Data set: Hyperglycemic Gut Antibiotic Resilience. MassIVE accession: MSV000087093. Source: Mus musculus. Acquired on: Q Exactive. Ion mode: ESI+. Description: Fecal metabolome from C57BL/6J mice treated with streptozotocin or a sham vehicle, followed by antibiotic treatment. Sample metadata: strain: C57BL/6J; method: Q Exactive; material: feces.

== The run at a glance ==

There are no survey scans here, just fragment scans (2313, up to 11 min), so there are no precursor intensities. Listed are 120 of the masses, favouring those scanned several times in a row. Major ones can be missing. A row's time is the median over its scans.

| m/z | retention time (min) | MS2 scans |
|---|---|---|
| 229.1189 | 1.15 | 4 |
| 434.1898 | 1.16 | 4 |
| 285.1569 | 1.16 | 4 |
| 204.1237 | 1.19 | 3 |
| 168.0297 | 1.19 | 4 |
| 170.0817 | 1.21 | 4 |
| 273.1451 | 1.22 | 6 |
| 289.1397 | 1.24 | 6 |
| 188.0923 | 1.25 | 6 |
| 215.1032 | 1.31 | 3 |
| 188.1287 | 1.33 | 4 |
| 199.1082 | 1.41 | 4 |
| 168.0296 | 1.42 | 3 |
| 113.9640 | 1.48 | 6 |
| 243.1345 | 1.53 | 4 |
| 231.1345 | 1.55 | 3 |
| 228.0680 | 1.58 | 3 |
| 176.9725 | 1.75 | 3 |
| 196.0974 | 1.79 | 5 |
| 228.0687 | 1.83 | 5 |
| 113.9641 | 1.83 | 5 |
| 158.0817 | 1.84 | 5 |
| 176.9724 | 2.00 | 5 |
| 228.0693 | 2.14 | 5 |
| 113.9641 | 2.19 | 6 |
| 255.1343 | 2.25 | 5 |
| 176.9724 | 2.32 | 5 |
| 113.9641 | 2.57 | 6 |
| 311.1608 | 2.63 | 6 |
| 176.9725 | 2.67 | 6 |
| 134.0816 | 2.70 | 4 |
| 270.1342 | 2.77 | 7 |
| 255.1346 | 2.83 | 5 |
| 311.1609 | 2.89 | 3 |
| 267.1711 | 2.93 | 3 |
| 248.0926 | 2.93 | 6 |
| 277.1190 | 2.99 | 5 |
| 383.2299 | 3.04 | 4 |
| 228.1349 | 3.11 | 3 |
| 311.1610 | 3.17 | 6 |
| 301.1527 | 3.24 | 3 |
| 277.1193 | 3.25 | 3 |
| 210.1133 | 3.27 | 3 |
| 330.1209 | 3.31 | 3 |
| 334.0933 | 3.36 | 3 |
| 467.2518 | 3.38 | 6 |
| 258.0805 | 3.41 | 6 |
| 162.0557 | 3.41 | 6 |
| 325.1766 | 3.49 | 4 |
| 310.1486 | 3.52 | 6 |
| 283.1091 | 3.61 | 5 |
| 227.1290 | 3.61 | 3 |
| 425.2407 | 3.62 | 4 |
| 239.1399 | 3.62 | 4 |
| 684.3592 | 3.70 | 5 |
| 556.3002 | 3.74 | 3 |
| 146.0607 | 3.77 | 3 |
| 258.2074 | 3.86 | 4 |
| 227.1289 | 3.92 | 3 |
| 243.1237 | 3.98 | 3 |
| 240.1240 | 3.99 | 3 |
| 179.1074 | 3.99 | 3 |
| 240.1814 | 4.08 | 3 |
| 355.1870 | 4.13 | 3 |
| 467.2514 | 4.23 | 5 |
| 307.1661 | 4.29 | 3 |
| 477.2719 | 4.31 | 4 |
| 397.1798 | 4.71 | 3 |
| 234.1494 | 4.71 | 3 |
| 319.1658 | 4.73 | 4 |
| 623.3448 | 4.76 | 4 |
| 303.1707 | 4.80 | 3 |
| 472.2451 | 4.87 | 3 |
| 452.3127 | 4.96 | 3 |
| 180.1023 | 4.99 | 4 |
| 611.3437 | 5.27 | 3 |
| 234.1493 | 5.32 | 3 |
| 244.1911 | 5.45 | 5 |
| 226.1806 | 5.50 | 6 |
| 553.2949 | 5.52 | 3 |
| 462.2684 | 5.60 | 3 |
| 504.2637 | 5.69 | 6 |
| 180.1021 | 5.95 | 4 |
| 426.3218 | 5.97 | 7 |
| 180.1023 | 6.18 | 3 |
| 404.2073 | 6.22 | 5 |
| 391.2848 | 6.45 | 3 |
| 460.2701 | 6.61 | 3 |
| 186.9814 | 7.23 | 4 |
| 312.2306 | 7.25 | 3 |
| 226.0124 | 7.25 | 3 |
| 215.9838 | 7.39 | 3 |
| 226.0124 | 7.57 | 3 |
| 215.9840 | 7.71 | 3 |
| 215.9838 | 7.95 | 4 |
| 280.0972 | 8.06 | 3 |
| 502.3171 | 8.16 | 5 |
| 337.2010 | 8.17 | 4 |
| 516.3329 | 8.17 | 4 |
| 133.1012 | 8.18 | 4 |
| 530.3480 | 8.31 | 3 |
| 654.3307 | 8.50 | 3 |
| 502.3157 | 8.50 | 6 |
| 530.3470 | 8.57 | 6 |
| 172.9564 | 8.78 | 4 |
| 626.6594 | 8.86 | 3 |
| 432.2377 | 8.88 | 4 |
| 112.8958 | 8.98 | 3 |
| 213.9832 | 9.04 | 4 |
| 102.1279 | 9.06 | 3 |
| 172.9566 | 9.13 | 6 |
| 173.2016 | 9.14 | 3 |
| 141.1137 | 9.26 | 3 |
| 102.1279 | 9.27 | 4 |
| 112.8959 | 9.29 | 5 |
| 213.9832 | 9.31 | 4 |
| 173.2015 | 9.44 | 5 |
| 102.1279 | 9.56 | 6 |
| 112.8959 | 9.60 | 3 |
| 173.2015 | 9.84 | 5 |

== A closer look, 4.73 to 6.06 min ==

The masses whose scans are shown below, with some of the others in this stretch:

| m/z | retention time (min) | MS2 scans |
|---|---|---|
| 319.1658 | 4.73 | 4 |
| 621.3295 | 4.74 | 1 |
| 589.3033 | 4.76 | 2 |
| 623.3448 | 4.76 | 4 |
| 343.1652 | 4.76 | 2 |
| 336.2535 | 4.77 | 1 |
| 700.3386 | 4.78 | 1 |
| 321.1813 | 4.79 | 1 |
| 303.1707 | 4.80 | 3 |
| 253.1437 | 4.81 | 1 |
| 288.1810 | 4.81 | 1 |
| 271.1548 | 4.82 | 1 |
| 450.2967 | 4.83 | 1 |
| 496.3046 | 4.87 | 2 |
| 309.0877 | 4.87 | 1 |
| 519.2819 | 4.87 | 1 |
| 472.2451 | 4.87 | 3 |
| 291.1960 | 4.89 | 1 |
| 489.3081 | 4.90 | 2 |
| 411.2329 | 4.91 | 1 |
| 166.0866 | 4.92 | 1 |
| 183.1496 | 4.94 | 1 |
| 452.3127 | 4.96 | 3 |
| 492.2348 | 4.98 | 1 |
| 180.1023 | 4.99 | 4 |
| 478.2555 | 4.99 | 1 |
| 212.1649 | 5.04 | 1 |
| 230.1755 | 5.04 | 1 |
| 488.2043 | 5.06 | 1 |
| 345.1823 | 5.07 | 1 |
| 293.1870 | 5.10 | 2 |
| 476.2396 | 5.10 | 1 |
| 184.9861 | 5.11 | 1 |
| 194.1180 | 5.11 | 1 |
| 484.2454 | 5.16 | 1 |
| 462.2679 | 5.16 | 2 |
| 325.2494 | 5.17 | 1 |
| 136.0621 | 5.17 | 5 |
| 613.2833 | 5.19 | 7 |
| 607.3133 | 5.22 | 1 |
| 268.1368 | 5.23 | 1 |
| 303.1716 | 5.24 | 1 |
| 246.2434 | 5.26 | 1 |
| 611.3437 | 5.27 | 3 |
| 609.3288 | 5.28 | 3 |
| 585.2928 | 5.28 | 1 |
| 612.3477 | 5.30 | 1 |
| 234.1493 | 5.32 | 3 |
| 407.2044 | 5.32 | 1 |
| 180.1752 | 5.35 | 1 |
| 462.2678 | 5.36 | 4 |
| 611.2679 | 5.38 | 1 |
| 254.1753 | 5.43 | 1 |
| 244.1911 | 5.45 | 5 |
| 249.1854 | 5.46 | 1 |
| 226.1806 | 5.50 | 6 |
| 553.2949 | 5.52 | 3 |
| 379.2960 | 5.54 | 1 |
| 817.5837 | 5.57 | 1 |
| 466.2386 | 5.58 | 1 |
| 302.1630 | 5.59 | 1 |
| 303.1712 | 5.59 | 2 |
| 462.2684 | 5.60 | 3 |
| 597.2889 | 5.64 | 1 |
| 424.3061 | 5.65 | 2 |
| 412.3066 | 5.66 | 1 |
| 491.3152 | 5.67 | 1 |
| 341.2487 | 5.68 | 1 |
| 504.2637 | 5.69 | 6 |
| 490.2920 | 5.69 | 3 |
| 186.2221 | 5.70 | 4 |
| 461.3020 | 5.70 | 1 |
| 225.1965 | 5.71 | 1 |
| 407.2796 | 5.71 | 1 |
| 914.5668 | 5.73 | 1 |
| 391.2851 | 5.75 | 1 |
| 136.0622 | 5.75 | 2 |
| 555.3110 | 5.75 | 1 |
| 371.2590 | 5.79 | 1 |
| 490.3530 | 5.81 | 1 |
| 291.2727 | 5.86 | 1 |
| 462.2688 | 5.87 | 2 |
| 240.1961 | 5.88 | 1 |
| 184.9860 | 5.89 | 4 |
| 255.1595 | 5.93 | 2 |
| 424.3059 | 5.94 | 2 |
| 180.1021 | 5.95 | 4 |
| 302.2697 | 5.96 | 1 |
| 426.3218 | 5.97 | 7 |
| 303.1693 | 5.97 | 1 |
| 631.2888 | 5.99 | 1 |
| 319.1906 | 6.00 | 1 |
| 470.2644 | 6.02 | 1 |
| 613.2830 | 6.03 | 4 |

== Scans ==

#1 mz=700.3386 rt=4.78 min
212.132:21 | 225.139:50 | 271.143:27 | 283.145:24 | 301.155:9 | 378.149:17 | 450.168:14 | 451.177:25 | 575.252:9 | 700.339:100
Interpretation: Unassigned.

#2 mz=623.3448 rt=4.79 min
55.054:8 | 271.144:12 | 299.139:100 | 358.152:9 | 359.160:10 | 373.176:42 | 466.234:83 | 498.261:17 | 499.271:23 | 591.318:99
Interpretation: C34H47N4O7+; most likely C34H46N4O7 as [M+H]+. No structure assigned. Class: Tetrapyrroles and derivatives.
Peaks:
  591.318 C33H43N4O6+
  499.271 C29H39O7+
  498.261 C27H36N3O6+
  466.234 C26H32N3O5+
  373.176 C20H25N2O5+
  359.160 C19H23N2O5+
  299.139 C17H19N2O3+
  271.144 C16H19N2O2+
  55.054 C4H7+

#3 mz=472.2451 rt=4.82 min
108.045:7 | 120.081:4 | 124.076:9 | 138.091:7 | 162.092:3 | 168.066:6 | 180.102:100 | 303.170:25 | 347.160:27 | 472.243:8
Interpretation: Tentative composition C23H35N3NaO6+. This ion alone may not settle the call.
Peaks:
  472.243 precursor
  303.170 C17H23N2O3+
  180.102 C10H14NO2+
  168.066 C8H10NO3+
  138.091 C8H12NO+
  124.076 C7H10NO+
  108.045 C6H6NO+

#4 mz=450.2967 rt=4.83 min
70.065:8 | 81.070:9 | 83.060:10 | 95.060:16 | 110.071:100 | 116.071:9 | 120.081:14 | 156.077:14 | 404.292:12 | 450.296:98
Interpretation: C24H40N3O5+; most likely C24H39N3O5 as [M+H]+. No structure assigned. Class: Carboxylic acids and derivatives.
Peaks:
  450.296 precursor
  404.292 C23H38N3O3+
  156.077 C6H10N3O2+
  120.081 C8H10N+
  116.071 C5H10NO2+
  110.071 C5H8N3+
  95.060 C5H7N2+
  83.060 C4H7N2+
  81.070 C6H9+
  70.065 C4H8N+

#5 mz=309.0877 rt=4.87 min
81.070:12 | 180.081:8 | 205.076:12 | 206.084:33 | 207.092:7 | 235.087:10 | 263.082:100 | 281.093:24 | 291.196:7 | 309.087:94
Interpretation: Likely Flazin, O=C(O)c1cc2c([nH]c3ccccc32)c(-c2ccc(CO)o2)n1 (C17H12N2O4, [M+H]+). Class: Harmala alkaloids.
Ranked candidates for C17H12N2O4 [M+H]+:
  Flazin, O=C(O)c1cc2c([nH]c3ccccc32)c(-c2ccc(CO)o2)n1 (71%)
  other (29%)
Peaks:
  309.087 precursor
  281.093 C16H13N2O3+
  263.082 C16H11N2O2+
  235.087 C15H11N2O+
  207.092 C14H11N2+
  206.084 C14H10N2+•
  205.076 C14H9N2+
  180.081 C13H10N+

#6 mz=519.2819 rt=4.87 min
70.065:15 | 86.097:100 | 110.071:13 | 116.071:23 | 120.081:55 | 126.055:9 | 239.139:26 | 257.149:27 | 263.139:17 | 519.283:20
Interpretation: C26H39N4O7+; most likely C26H38N4O7 as [M+H]+. No structure assigned. Class: Carboxylic acids and derivatives.
Ranked candidates for C26H38N4O7 [M+H]+:
  CCC(C)C(NC(=O)C(NC(C)=O)C(C)O)C(=O)NC(Cc1ccccc1)C(=O)N1CCCC1C(=O)O (in silico) (12%)
  other (88%)
Peaks:
  519.283 precursor
  263.139 C14H19N2O3+
  257.149 C12H21N2O4+
  239.139 C12H19N2O3+
  126.055 C6H8NO2+
  120.081 C8H10N+
  116.071 C5H10NO2+
  110.071 C5H8N3+
  86.097 C5H12N+
  70.065 C4H8N+

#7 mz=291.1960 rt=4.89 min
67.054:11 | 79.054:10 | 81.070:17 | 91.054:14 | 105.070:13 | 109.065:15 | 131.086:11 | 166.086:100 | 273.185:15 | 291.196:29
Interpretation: Composition C18H27O3+; not identified further.
Peaks:
  291.196 precursor
  273.185 C18H25O2+
  131.086 C10H11+
  109.065 C7H9O+
  105.070 C8H9+
  91.054 C7H7+
  81.070 C6H9+
  79.054 C6H7+
  67.054 C5H7+

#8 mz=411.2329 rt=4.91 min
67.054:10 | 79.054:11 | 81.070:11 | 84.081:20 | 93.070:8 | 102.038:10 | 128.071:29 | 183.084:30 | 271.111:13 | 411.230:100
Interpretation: Small ions: 93.070 C7H9+, 84.081 C5H10N+, 81.070 C6H9+, 79.054 C6H7+, 67.054 C5H7+. Candidate ion formulas, none certain: C21H35N2O4S+, score 0.10.

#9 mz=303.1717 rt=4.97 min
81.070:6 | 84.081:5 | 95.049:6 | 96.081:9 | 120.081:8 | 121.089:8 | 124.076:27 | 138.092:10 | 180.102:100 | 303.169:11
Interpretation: Tentative composition C17H23N2O3+. Possibly formed in the source.
Peaks:
  303.169 precursor
  180.102 C10H14NO2+
  138.092 C8H12NO+
  124.076 C7H10NO+
  120.081 C8H10N+
  96.081 C6H10N+
  95.049 C6H7O+
  84.081 C5H10N+
  81.070 C6H9+

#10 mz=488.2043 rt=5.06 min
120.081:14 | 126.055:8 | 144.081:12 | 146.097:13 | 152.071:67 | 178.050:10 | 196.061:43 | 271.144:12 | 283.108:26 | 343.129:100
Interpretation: C24H30N3O8+; most likely C24H29N3O8 as [M+H]+. No structure assigned. Class: Carboxylic acids and derivatives.
Peaks:
  343.129 C18H19N2O5+
  283.108 C16H15N2O3+
  271.144 C16H19N2O2+
  196.061 C9H10NO4+
  178.050 C9H8NO3+
  152.071 C8H10NO2+
  146.097 C10H12N+
  144.081 C10H10N+
  126.055 C6H8NO2+
  120.081 C8H10N+

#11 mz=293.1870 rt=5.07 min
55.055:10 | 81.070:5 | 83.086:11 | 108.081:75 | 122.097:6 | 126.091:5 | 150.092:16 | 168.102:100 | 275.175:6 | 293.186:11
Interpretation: Composition C16H25N2O3+; not identified further. A better scan would help confirm this.
Peaks:
  293.186 precursor
  275.175 C16H23N2O2+
  168.102 C9H14NO2+
  150.092 C9H12NO+
  126.091 C7H12NO+
  122.097 C8H12N+
  108.081 C7H10N+
  83.086 C6H11+
  81.070 C6H9+
  55.055 C4H7+

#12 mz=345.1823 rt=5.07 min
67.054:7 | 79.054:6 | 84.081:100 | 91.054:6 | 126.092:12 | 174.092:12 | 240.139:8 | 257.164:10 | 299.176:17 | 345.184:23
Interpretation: Tentative composition C19H25N2O4+.
Peaks:
  345.184 precursor
  299.176 C18H23N2O2+
  257.164 C16H21N2O+
  240.139 C16H18NO+
  174.092 C11H12NO+
  126.092 C7H12NO+
  91.054 C7H7+
  84.081 C5H10N+
  79.054 C6H7+
  67.054 C5H7+

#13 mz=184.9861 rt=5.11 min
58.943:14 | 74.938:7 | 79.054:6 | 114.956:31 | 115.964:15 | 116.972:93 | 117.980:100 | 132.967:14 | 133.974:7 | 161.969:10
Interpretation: Likely inorganic or metal-containing ion.

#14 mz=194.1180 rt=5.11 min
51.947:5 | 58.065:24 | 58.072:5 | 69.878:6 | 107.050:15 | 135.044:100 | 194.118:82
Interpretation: [M]+ of C11H16NO2; best candidate, uncertain: (4-carboxyphenyl)methyl-trimethylazanium, C[N+](C)(C)Cc1ccc(C(=O)O)cc1.
Ranked candidates for C11H16NO2 [M]+:
  (4-carboxyphenyl)methyl-trimethylazanium, C[N+](C)(C)Cc1ccc(C(=O)O)cc1 (57%)
  (3-carboxyphenyl)methyl-trimethylazanium, C[N+](C)(C)Cc1cccc(C(=O)O)c1 (6%)
  other (37%)
Peaks:
  194.118 precursor
  135.044 C8H7O2+
  107.050 C7H7O+
  58.065 C3H8N+

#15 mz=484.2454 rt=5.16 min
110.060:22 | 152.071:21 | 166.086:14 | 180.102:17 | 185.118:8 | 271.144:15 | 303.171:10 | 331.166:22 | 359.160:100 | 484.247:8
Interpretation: C26H34N3O6+; most likely C26H33N3O6 as [M+H]+. No structure assigned. Class: Tetrapyrroles and derivatives.
Peaks:
  484.247 precursor
  359.160 C19H23N2O5+
  331.166 C18H23N2O4+
  303.171 C17H23N2O3+
  271.144 C16H19N2O2+
  185.118 C10H17O3+
  180.102 C10H14NO2+
  166.086 C9H12NO2+
  152.071 C8H10NO2+
  110.060 C6H8NO+

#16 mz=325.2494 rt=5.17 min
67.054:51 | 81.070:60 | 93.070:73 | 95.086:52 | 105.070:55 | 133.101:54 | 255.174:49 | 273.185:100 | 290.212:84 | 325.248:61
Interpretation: Tentative composition C18H33N2O3+.
Peaks:
  325.248 precursor
  290.212 C18H28NO2+
  133.101 C10H13+
  105.070 C8H9+
  95.086 C7H11+
  93.070 C7H9+
  81.070 C6H9+
  67.054 C5H7+

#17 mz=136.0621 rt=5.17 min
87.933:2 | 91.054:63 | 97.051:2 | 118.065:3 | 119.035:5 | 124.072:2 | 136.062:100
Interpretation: Composition C5H6N5+; not identified further.

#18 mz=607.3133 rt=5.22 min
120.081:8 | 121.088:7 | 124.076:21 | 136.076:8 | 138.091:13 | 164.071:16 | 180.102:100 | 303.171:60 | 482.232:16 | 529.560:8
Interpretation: C33H43N4O7+; most likely C33H42N4O7 as [M+H]+. No structure assigned. Class: Tetrapyrroles and derivatives.
Peaks:
  482.232 C31H32NO4+
  303.171 C17H23N2O3+
  180.102 C10H14NO2+
  164.071 C9H10NO2+
  138.091 C8H12NO+
  136.076 C8H10NO+
  124.076 C7H10NO+
  120.081 C8H10N+

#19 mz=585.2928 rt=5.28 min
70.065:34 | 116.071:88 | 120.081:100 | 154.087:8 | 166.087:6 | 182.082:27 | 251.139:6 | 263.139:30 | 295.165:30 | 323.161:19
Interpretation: C30H41N4O8+; most likely C30H40N4O8 as [M+H]+. No structure assigned. Class: Carboxylic acids and derivatives.
Peaks:
  323.161 C16H23N2O5+
  295.165 C15H23N2O4+
  263.139 C14H19N2O3+
  251.139 C13H19N2O3+
  182.082 C9H12NO3+
  166.087 C9H12NO2+
  154.087 C8H12NO2+
  120.081 C8H10N+
  116.071 C5H10NO2+
  70.065 C4H8N+

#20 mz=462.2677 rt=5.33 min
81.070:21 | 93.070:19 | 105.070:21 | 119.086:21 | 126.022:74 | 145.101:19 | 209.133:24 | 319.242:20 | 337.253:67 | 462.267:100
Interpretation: Candidate ion formulas, none certain: C26H40NO4S+, score 0.80. The first would be C26H39NO4S as [M+H]+. Assuming C26H40NO4S+: fragment formulas: 337.253 C24H33O+, 319.242 C24H31+, 209.133 C16H17+, 145.101 C11H13+, 126.022 C2H8NO3S+, 119.086 C9H11+, 105.070 C8H9+, 93.070 C7H9+, 81.070 C6H9+.

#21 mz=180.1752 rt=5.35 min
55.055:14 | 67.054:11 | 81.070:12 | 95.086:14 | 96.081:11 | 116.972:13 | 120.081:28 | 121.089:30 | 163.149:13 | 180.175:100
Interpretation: C12H22N+; most likely C12H21N as [M+H]+. No structure assigned.

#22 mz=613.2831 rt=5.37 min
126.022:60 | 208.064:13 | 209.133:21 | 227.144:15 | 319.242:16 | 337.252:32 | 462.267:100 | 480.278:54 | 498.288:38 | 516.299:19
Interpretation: Tentatively 3-Sulfocholyltaurine, CC(CCC(=O)NCCS(=O)(=O)O)C1CCC2C3C(O)CC4CC(OS(=O)(=O)O)CCC4(C)C3CC(O)C12C or a related isomer (C26H45NO10S2, [M+NH4]+). Class: Steroids and steroid derivatives.
Ranked candidates for C26H45NO10S2 [M+NH4]+:
  3-Sulfocholyltaurine, CC(CCC(=O)NCCS(=O)(=O)O)C1CCC2C3C(O)CC4CC(OS(=O)(=O)O)CCC4(C)C3CC(O)C12C (26%)
  CC(CCC(=O)NCCS(=O)(=O)O)C1CCC2C3C(OS(=O)(=O)O)CC4CC(O)CCC4(C)C3CC(O)C12C (16%)
  other (58%)
Peaks:
  516.299 C26H46NO7S+
  227.144 C16H19O+
  208.064 C7H14NO4S+
  126.022 C2H8NO3S+

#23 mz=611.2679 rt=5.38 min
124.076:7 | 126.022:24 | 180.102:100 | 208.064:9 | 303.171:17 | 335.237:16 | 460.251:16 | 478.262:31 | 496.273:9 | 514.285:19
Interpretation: C26H47N2O10S2+; most likely C26H43NO10S2 as [M+NH4]+. No structure assigned.
Ranked candidates for C26H43NO10S2 [M+NH4]+:
  CC(CCC(=O)NCCS(=O)(=O)O)C1CCC2C3C(=O)CC4CC(OS(=O)(=O)O)CCC4(C)C3CC(O)C12C (in silico) (6%)
  CC(CCC(=O)NCCS(=O)(=O)O)C1CCC2C3C(OS(=O)(=O)O)CC4CC(=O)CCC4(C)C3CC(O)C12C (in silico) (4%)
  other (90%)
Peaks:
  514.285 C26H44NO7S+
  460.251 C23H40O7S+•
  303.171 C17H23N2O3+
  208.064 C7H14NO4S+
  180.102 C10H14NO2+
  126.022 C2H8NO3S+
  124.076 C7H10NO+

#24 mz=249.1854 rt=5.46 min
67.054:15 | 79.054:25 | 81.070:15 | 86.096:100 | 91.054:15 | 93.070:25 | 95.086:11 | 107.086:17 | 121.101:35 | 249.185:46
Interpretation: Small ions: 121.101 C9H13+, 107.086 C8H11+, 95.086 C7H11+, 93.070 C7H9+, 91.054 C7H7+, 86.096 C5H12N+, 81.070 C6H9+, 79.054 C6H7+, 67.054 C5H7+.

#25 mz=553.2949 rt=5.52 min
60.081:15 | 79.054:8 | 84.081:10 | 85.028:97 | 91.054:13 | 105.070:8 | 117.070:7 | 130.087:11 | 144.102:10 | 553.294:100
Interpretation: Tentative composition C26H46N2NaO7S+. This ion alone may not settle the call.
Peaks:
  553.294 precursor
  144.102 C7H14NO2+
  130.087 C6H12NO2+
  117.070 C9H9+
  105.070 C8H9+
  91.054 C7H7+
  85.028 C4H5O2+
  84.081 C5H10N+
  79.054 C6H7+
  60.081 C3H10N+

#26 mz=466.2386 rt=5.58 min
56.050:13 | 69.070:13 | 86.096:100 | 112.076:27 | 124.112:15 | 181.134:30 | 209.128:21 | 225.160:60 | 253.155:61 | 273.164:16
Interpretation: Small ions: 124.112 C8H14N+, 86.096 C5H12N+, 69.070 C5H9+, 56.050 C3H6N+. Candidate ion formulas, none certain: C23H36N3O5S+, score 0.10.

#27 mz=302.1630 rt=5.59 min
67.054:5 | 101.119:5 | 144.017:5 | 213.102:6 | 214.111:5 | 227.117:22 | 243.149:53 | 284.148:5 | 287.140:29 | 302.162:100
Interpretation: Probably not a sample metabolite as such: calcium adduct ion, CaC11H26N4O3+.

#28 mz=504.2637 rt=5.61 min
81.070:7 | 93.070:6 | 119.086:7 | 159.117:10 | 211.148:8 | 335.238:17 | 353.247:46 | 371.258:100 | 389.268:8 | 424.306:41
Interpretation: Tentative composition C24H42NO8S+.

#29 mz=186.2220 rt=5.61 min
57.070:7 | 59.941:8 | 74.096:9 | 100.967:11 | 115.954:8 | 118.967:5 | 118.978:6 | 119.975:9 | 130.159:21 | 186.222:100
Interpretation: Composition C12H28N+; not identified further.

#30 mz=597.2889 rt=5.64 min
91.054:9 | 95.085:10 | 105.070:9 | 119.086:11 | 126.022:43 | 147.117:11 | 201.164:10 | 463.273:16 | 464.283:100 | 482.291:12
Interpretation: [M+NH4]+ of C26H45NO9S2; probably Taurochenodeoxycholic acid 3-sulfate, CC(CCC(=O)NCCS(=O)(=O)O)C1CCC2C3C(O)CC4CC(OS(=O)(=O)O)CCC4(C)C3CCC12C or a near isomer. Class: Steroids and steroid derivatives.
Ranked candidates for C26H45NO9S2 [M+NH4]+:
  Taurochenodeoxycholic acid 3-sulfate, CC(CCC(=O)NCCS(=O)(=O)O)C1CCC2C3C(O)CC4CC(OS(=O)(=O)O)CCC4(C)C3CCC12C (28%)
  taurodeoxycholic acid 3-sulfate, CC(CCC(=O)NCCS(=O)(=O)O)C1CCC2C3CCC4CC(OS(=O)(=O)O)CCC4(C)C3CC(O)C12C (13%)
  Taurochenodeoxycholic acid 7-sulfate, CC(CCC(=O)NCCS(=O)(=O)O)C1CCC2C3C(OS(=O)(=O)O)CC4CC(O)CCC4(C)C3CCC12C (8%)
  other (51%)
Peaks:
  463.273 C23H43O7S+
  201.164 C15H21+
  147.117 C11H15+
  126.022 C2H8NO3S+
  119.086 C9H11+
  105.070 C8H9+
  95.085 C7H11+
  91.054 C7H7+

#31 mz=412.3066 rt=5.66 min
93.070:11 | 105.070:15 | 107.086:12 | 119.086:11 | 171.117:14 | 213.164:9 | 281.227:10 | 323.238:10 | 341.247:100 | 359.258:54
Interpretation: [M+NH4]+ of C23H38O5; best candidate, uncertain: Norcholic acid, CC(CC(=O)O)C1CCC2C3C(O)CC4CC(O)CCC4(C)C3CC(O)C12C. Class: Steroids and steroid derivatives.
Ranked candidates for C23H38O5 [M+NH4]+:
  Norcholic acid, CC(CC(=O)O)C1CCC2C3C(O)CC4CC(O)CCC4(C)C3CC(O)C12C (52%)
  CC(CCC(=O)O)C1CCC2C1C(O)CC1C2C(O)CC2CC(O)CCC21C (8%)
  CC(CCC(=O)O)C1CCC2C3C(O)CC4CC(O)CCC4C3CC(O)C12C (5%)
  Noravicholic acid, CC(CC(=O)O)C1C(O)CC2C3C(O)CC4CC(O)CCC4(C)C3CCC21C (4%)
  CC(CCC(=O)O)C1C(O)CC2C1CCC1C2C(O)CC2CC(O)CCC21C (4%)
  other (27%)
Peaks:
  359.258 C23H35O3+
  341.247 C23H33O2+
  323.238 C23H31O+
  281.227 C21H29+
  213.164 C16H21+
  171.117 C13H15+
  119.086 C9H11+
  107.086 C8H11+
  105.070 C8H9+
  93.070 C7H9+

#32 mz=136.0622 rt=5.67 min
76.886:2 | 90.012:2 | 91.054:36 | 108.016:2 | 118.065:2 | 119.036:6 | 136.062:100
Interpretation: Composition C5H6N5+; not identified further.

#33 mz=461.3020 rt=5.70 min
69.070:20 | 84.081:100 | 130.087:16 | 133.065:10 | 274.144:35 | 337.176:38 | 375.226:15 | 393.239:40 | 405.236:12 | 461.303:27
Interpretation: C26H41N2O5+; most likely C26H40N2O5 as [M+H]+. No structure assigned.
Peaks:
  461.303 precursor
  393.239 C21H33N2O5+
  375.226 C21H31N2O4+
  337.176 C17H25N2O5+
  274.144 C16H20NO3+
  133.065 C9H9O+
  130.087 C6H12NO2+
  84.081 C5H10N+
  69.070 C5H9+

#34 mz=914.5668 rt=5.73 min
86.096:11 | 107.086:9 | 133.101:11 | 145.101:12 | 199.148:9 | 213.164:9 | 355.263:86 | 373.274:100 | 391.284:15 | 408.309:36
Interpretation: Small ions: 145.101 C11H13+, 133.101 C10H13+, 107.086 C8H11+, 86.096 C5H12N+.

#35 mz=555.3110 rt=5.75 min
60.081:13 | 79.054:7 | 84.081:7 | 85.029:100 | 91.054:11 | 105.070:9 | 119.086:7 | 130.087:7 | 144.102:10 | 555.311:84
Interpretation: Small ions: 144.102 C7H14NO2+, 130.087 C6H12NO2+, 119.086 C9H11+, 105.070 C8H9+, 91.054 C7H7+, 85.029 C4H5O2+, 84.081 C5H10N+, 79.054 C6H7+, 60.081 C3H10N+. Candidate ion formulas, none certain: C28H47N2O7S+, score 0.14.

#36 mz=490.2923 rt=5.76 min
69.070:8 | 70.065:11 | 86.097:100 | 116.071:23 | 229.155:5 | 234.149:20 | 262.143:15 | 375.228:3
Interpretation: Tentative composition C26H40N3O6+. Class: Carboxylic acids and derivatives.
Peaks:
  262.143 C15H20NO3+
  234.149 C14H20NO2+
  229.155 C11H21N2O3+
  116.071 C5H10NO2+
  86.097 C5H12N+
  70.065 C4H8N+
  69.070 C5H9+

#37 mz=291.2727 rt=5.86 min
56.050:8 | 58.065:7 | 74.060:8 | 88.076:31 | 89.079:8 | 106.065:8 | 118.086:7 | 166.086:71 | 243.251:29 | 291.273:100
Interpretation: Composition C16H36NO3+; not identified further. What was isolated is the M+1 isotope of that ion.

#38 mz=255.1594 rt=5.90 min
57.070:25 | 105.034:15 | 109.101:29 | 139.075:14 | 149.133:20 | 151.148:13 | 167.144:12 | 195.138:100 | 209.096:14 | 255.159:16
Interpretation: C14H23O4+; most likely C14H22O4 as [M+H]+. No structure assigned.
Peaks:
  255.159 precursor
  195.138 C12H19O2+
  167.144 C11H19O+
  151.148 C11H19+
  149.133 C11H17+
  139.075 C8H11O2+
  109.101 C8H13+
  105.034 C7H5O+
  57.070 C4H9+

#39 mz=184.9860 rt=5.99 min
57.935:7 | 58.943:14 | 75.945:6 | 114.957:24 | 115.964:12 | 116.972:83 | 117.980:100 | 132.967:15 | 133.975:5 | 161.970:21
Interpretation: Likely inorganic or metal-containing ion.

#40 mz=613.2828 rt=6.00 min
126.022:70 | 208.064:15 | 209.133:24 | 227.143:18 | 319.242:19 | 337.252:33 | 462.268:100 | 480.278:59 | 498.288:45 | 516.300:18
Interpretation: Tentatively 3-Sulfocholyltaurine, CC(CCC(=O)NCCS(=O)(=O)O)C1CCC2C3C(O)CC4CC(OS(=O)(=O)O)CCC4(C)C3CC(O)C12C or a related isomer (C26H45NO10S2, [M+NH4]+). Class: Steroids and steroid derivatives.
Ranked candidates for C26H45NO10S2 [M+NH4]+:
  3-Sulfocholyltaurine, CC(CCC(=O)NCCS(=O)(=O)O)C1CCC2C3C(O)CC4CC(OS(=O)(=O)O)CCC4(C)C3CC(O)C12C (26%)
  CC(CCC(=O)NCCS(=O)(=O)O)C1CCC2C3C(OS(=O)(=O)O)CC4CC(O)CCC4(C)C3CC(O)C12C (16%)
  other (58%)
Peaks:
  516.300 C26H46NO7S+
  462.268 C22H40NO9+
  227.143 C16H19O+
  208.064 C7H14NO4S+
  126.022 C2H8NO3S+

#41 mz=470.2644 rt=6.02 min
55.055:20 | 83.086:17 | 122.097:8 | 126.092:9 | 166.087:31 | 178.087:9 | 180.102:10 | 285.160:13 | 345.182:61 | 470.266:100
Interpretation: Small ions: 126.092 C7H12NO+, 122.097 C8H12N+, 83.086 C6H11+, 55.055 C4H7+.

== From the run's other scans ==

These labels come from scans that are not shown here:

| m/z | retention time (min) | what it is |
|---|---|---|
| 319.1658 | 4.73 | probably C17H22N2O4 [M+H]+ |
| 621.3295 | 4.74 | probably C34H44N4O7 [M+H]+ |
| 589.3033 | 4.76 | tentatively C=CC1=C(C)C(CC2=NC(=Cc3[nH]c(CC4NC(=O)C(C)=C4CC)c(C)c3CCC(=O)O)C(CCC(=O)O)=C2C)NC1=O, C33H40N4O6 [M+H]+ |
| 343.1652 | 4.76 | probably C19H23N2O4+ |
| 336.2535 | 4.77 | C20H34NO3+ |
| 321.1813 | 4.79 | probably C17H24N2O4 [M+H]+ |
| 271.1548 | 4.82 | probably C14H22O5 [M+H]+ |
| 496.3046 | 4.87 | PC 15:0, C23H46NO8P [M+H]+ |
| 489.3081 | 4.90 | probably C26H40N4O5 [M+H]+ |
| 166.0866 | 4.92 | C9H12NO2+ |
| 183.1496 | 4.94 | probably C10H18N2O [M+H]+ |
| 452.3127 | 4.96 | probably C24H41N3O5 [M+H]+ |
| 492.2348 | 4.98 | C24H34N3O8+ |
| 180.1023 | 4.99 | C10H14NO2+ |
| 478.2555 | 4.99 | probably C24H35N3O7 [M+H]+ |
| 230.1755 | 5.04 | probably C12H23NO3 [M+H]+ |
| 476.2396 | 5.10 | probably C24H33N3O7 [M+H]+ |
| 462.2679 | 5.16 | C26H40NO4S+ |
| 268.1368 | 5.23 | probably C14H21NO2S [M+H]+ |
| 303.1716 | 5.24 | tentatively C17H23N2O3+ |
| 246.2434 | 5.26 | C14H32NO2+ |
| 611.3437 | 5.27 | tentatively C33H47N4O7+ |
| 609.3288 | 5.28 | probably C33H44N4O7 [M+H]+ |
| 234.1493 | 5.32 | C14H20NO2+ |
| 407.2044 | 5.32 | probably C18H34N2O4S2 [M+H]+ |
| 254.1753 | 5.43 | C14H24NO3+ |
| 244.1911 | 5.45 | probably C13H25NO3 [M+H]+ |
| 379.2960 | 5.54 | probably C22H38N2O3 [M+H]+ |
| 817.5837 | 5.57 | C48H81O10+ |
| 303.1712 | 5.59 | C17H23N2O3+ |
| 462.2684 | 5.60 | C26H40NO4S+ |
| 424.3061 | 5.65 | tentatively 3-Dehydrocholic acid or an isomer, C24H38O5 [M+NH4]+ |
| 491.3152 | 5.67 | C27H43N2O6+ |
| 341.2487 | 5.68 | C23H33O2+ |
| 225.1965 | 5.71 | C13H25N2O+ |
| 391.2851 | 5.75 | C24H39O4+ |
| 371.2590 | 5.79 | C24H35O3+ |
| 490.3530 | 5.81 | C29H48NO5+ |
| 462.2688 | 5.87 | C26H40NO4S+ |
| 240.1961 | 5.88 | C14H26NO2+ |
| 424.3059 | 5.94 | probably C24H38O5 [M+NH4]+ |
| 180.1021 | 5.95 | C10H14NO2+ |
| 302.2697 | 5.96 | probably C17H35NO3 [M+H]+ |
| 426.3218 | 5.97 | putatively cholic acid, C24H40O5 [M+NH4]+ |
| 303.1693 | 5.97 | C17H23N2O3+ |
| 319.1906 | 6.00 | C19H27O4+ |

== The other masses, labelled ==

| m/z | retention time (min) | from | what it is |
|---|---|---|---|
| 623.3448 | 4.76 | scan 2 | probably C34H46N4O7 [M+H]+ |
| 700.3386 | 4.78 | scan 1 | not assigned |
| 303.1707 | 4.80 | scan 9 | tentatively C17H23N2O3+ |
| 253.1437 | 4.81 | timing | probably [M+H-H2O]+ of the molecule that gives 271.1548 (C14H22O5) |
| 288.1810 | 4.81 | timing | probably [M+NH4]+ of the molecule that gives 271.1548 (C14H22O5) |
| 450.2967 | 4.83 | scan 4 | probably C24H39N3O5 [M+H]+ |
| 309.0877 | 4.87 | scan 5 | likely Flazin, C17H12N2O4 [M+H]+ |
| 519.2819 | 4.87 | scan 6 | probably C26H38N4O7 [M+H]+ |
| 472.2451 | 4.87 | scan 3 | tentatively C23H35N3NaO6+ |
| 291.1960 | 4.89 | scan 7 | C18H27O3+ |
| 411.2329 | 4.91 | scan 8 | not assigned |
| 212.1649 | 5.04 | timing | probably [M+H-H2O]+ of the molecule that gives 230.1755 (C12H23NO3) |
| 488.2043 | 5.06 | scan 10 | probably C24H29N3O8 [M+H]+ |
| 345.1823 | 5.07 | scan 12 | tentatively C19H25N2O4+ |
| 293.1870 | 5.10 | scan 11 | probably C16H25N2O3+ |
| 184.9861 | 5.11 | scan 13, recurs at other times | probably an inorganic or metal-containing ion (perhaps background, or a peak's tail) |
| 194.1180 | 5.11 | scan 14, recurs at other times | tentatively (4-carboxyphenyl)methyl-trimethylazanium, C11H16NO2 [M]+, usually a lab contaminant (perhaps background, or a peak's tail) |
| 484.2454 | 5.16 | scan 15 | probably C26H33N3O6 [M+H]+ |
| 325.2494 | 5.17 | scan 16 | tentatively C18H33N2O3+ |
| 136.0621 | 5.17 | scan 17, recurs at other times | probably C5H6N5+ (perhaps background, or a peak's tail) |
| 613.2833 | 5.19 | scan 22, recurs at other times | tentatively 3-Sulfocholyltaurine or an isomer, C26H45NO10S2 [M+NH4]+ (perhaps background, or a peak's tail) |
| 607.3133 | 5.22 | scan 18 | probably C33H42N4O7 [M+H]+ |
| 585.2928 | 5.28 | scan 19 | probably C30H40N4O8 [M+H]+ |
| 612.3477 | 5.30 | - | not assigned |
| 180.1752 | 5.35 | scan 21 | probably C12H21N [M+H]+ |
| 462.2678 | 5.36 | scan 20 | not assigned |
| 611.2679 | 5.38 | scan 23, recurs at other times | probably C26H43NO10S2 [M+NH4]+ (perhaps background, or a peak's tail) |
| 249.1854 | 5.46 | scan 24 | not assigned |
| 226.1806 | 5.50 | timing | probably [M+H-H2O]+ of the molecule that gives 244.1911 (C13H25NO3) |
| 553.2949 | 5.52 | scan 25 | tentatively C26H46N2NaO7S+ |
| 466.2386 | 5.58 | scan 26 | not assigned |
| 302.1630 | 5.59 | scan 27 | probably a calcium adduct ion |
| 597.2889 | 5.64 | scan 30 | likely Taurochenodeoxycholic acid 3-sulfate or an isomer, C26H45NO9S2 [M+NH4]+ |
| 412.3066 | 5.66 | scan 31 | tentatively Norcholic acid, C23H38O5 [M+NH4]+ |
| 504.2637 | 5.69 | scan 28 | tentatively C24H42NO8S+ |
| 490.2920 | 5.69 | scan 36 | tentatively C26H40N3O6+ |
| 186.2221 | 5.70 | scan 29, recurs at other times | probably C12H28N+ (perhaps background, or a peak's tail) |
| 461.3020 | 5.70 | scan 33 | probably C26H40N2O5 [M+H]+ |
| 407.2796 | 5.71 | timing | probably [M+H]+ of the molecule that gives 424.3061 (tentatively 3-Dehydrocholic acid or an isomer) |
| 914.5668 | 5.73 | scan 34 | not assigned |
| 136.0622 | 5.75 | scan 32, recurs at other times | probably C5H6N5+ (perhaps background, or a peak's tail) |
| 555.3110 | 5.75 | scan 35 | not assigned |
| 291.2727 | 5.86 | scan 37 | perhaps an isotope peak of C16H36NO3+ |
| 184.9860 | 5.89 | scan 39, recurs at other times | probably an inorganic or metal-containing ion (perhaps background, or a peak's tail) |
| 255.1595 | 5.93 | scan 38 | probably C14H22O4 [M+H]+ |
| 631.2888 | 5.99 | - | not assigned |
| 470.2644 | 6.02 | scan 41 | not assigned |
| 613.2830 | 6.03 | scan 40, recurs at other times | tentatively 3-Sulfocholyltaurine or an isomer, C26H45NO10S2 [M+NH4]+ (perhaps background, or a peak's tail) |

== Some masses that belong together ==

- At 4.82 min, 3 masses probably come from one molecule, C14H22O5: 271.1548 [M+H]+, 288.1810 [M+NH4]+ and 253.1437 [M+H-H2O]+.
- At 5.04 min, 2 masses probably come from one molecule, C12H23NO3: 230.1755 [M+H]+ and 212.1649 [M+H-H2O]+.
- At 5.45 min, 2 masses probably come from one molecule, C13H25NO3: 244.1911 [M+H]+ and 226.1806 [M+H-H2O]+.
- At 5.65 min, 2 masses probably come from one molecule, tentatively 3-Dehydrocholic acid or an isomer (C24H38O5): 424.3061 [M+NH4]+ and 407.2796 [M+H]+.